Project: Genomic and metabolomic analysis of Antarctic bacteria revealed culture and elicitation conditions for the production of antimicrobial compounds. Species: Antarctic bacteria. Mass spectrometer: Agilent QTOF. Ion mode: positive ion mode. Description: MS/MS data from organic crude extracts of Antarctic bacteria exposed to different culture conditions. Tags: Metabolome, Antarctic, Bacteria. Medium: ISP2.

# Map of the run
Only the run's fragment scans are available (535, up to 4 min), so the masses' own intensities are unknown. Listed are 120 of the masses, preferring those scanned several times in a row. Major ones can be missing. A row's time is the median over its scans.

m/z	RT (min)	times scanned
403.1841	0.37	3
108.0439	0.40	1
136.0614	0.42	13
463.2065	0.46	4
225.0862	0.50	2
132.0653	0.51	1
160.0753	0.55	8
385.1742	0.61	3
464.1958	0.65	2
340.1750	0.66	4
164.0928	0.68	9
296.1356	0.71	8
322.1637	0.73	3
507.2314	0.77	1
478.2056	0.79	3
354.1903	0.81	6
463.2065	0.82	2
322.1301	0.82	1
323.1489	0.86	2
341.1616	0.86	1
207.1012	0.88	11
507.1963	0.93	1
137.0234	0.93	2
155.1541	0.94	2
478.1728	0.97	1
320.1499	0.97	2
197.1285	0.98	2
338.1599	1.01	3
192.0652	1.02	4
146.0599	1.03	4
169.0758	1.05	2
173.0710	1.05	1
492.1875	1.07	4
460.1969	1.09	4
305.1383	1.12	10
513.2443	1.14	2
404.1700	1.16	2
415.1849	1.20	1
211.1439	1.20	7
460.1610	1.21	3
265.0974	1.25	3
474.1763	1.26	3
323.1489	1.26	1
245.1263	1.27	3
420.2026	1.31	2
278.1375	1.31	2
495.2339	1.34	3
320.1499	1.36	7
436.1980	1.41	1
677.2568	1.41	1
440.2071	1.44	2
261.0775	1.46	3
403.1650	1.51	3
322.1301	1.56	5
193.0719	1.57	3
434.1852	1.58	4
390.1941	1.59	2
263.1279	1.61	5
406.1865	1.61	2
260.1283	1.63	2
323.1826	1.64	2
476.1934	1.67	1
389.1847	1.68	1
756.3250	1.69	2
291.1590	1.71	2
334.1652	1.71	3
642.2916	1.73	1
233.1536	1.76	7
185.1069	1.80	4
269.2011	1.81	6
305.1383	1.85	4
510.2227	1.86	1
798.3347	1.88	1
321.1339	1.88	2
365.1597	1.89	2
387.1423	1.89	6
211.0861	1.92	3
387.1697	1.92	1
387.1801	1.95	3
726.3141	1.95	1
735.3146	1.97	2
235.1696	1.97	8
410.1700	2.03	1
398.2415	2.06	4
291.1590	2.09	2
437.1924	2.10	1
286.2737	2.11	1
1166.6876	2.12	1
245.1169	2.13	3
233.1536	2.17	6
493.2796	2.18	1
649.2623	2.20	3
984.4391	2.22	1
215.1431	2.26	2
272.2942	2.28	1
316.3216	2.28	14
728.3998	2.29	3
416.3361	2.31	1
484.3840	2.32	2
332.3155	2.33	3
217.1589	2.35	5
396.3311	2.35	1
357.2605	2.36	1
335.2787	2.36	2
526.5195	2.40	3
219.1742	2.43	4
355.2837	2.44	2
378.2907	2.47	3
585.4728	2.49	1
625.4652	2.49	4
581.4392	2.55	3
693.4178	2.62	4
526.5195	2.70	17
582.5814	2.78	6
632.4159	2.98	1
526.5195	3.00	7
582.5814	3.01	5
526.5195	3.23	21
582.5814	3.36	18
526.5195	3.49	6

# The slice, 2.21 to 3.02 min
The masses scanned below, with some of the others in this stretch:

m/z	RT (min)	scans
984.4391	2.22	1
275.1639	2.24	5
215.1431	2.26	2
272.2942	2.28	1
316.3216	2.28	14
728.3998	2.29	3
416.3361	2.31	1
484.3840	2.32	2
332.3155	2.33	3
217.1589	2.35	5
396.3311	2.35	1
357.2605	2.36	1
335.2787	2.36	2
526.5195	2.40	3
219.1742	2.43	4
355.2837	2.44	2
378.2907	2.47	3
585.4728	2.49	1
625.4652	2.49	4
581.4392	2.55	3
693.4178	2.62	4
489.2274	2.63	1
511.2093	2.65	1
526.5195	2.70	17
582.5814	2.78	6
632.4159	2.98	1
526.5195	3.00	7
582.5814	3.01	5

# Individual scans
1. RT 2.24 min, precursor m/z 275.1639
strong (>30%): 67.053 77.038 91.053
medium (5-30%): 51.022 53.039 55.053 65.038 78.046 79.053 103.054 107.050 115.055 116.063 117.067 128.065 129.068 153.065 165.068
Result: Likely formula C17H22O3 ([M+H]+, ion C17H23O3+).
Annotated peaks:
  51.022 C4H3+
  53.039 C4H5+
  55.053 C4H7+
  65.038 C5H5+
  67.053 C5H7+
  77.038 C6H5+
  79.053 C6H7+
  91.053 C7H7+
  103.054 C8H7+
  107.050 C7H7O+
  115.055 C9H7+
  129.068 C10H9+

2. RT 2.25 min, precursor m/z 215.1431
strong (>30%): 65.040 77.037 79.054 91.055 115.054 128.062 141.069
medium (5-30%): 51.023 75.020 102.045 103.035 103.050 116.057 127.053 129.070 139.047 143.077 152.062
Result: Composition C15H19O+; not identified further.
Annotated peaks:
  51.023 C4H3+
  65.040 C5H5+
  77.037 C6H5+
  79.054 C6H7+
  91.055 C7H7+
  115.054 C9H7+
  127.053 C10H7+
  129.070 C10H9+
  141.069 C11H9+

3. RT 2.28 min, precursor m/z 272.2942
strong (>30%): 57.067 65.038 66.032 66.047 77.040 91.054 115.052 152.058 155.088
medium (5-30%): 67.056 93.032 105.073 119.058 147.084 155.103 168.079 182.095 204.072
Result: Tentative composition C17H38NO+. A better scan would help confirm this. Much of the strong signal is not assigned to this ion.

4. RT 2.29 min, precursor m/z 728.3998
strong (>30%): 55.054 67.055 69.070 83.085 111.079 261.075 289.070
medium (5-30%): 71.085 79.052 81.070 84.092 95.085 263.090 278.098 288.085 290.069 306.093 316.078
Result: Formula candidates: C40H58NO11+ 0.12. Low-mass fragments fit 83.085 C6H11+, 71.085 C5H11+, 69.070 C5H9+, 67.055 C5H7+, 55.054 C4H7+.

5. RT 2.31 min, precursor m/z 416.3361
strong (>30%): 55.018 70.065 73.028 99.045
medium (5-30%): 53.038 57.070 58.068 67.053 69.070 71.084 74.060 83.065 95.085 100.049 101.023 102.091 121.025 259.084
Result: Formula candidates: C23H46NO5+ 0.72. If C23H46NO5+: peaks explained: 102.091 C5H12NO+, 101.023 C4H5O3+, 99.045 C5H7O2+, 95.085 C7H11+, 74.060 C3H8NO+, 73.028 C3H5O2+, 71.084 C5H11+, 70.065 C4H8N+, 69.070 C5H9+, 67.053 C5H7+, 57.070 C4H9+, 55.018 C3H3O+, 53.038 C4H5+.

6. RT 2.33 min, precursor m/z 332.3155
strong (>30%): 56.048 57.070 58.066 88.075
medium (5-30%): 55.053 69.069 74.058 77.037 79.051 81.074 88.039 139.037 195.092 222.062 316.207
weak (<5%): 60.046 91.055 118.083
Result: Composition C19H42NO3+; not identified further.
Possible structures for C19H41NO3 [M+H]+ (probability):
  CCCCCCCCCCCCCCC[N+]([O-])(CCO)CCO (in silico), p=0.13
  2-[3-dodecoxypropyl(2-hydroxyethyl)amino]ethanol, CCCCCCCCCCCCOCCCN(CCO)CCO, p=0.04
  CCCCCCCCCCCCCCOCN(CCO)CCO (in silico), p=0.03
  other, p=0.80
Annotated peaks:
  55.053 C4H7+
  56.048 C3H6N+
  57.070 C4H9+
  58.066 C3H8N+
  69.069 C5H9+
  77.037 C6H5+
  88.039 C3H6NO2+
  88.075 C4H10NO+
  91.055 C7H7+

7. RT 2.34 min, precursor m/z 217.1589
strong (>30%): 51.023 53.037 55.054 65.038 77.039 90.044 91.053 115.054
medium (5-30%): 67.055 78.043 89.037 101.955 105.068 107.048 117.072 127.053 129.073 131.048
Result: Likely formula C15H20O ([M+H]+, ion C15H21O+).
Annotated peaks:
  51.023 C4H3+
  53.037 C4H5+
  55.054 C4H7+
  65.038 C5H5+
  67.055 C5H7+
  77.039 C6H5+
  89.037 C7H5+
  91.053 C7H7+
  105.068 C8H9+
  107.048 C7H7O+
  115.054 C9H7+
  131.048 C9H7O+

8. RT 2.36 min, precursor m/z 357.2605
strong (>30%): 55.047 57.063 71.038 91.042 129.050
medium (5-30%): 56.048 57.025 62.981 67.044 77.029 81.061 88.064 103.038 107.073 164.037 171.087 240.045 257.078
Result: Tentative composition C20H37O5+. A better scan would help confirm this. Much of the strong signal is not assigned to this ion.

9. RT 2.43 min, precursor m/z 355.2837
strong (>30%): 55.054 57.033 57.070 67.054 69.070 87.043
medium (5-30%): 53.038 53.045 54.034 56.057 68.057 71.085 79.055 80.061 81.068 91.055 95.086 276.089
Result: Composition C21H39O4+; not identified further.
Annotated peaks:
  53.038 C4H5+
  55.054 C4H7+
  57.033 C3H5O+
  57.070 C4H9+
  67.054 C5H7+
  69.070 C5H9+
  71.085 C5H11+
  79.055 C6H7+
  81.068 C6H9+
  87.043 C4H7O2+
  91.055 C7H7+
  95.086 C7H11+

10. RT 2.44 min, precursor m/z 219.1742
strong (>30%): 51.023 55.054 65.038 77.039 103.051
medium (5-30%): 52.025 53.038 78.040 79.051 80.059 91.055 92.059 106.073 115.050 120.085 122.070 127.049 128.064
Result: Composition C15H23O+; not identified further. A better scan would help confirm this.
Annotated peaks:
  51.023 C4H3+
  53.038 C4H5+
  55.054 C4H7+
  65.038 C5H5+
  77.039 C6H5+
  91.055 C7H7+

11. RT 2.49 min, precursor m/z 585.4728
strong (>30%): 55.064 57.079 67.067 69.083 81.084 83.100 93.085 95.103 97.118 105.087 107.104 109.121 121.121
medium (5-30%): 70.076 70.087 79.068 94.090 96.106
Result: Not annotated.

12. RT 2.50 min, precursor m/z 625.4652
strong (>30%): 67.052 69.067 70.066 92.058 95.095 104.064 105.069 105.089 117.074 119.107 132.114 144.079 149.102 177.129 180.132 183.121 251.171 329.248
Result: Low-mass fragments fit 119.107 C6H15O2+, 105.089 C5H13O2+, 70.066 C4H8N+. Possible markers: 70.066 (proline immonium).

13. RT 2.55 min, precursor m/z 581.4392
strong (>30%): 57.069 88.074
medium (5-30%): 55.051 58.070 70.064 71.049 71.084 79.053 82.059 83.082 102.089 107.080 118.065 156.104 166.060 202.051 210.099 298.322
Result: Low-mass fragments fit 118.065 C8H8N+, 107.080 C3H11N2O2+, 88.074 C4H10NO+, 70.064 C4H8N+, 57.069 C4H9+. Possible markers: 70.064 (proline immonium).

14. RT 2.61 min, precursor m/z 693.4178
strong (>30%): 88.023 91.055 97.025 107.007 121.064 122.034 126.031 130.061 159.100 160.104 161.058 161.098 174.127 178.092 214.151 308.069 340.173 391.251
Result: Low-mass fragments fit 91.055 C7H7+. Possible markers: 91.055 (benzyl or tropylium).

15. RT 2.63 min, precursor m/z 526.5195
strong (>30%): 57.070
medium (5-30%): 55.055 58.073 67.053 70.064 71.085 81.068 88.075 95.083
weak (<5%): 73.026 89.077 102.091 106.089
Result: Composition C33H68NO3+; not identified further.
Annotated peaks:
  55.055 C4H7+
  57.070 C4H9+
  67.053 C5H7+
  71.085 C5H11+
  81.068 C6H9+

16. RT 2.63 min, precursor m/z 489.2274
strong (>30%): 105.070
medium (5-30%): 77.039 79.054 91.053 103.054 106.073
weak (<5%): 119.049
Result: Low-mass fragments fit 105.070 C8H9+, 79.054 C6H7+, 77.039 C6H5+.

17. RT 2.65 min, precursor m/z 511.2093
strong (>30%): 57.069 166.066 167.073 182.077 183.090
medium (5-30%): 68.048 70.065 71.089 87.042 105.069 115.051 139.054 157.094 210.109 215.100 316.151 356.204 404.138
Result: Low-mass fragments fit 70.065 C4H8N+, 57.069 C4H9+.

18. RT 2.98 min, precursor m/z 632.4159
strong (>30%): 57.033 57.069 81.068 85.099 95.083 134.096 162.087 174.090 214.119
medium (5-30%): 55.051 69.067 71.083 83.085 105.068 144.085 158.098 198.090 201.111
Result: Low-mass fragments fit 134.096 C9H12N+, 83.085 C6H11+, 57.069 C4H9+, 57.033 C3H5O+.

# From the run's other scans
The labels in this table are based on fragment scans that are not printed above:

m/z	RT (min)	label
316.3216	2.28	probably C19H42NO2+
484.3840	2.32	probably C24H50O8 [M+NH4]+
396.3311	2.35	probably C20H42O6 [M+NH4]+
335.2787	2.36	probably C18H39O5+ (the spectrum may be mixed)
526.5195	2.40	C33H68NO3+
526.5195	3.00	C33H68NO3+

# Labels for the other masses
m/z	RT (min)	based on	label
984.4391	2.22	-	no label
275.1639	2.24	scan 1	probably C17H22O3 [M+H]+
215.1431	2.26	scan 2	C15H19O+
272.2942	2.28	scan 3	tentatively C17H38NO+ (the spectrum may be mixed)
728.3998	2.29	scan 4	no label
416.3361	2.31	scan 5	no label
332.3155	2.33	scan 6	C19H42NO3+
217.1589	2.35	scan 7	probably C15H20O [M+H]+
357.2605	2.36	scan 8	tentatively C20H37O5+ (the spectrum may be mixed)
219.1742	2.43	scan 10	probably C15H23O+
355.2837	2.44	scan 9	C21H39O4+
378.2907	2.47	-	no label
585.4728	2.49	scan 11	no label
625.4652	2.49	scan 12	no label
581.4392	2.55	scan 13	no label
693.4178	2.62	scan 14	no label
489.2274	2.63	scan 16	no label
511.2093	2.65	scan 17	no label
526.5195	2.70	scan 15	C33H68NO3+
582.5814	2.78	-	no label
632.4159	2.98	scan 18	no label
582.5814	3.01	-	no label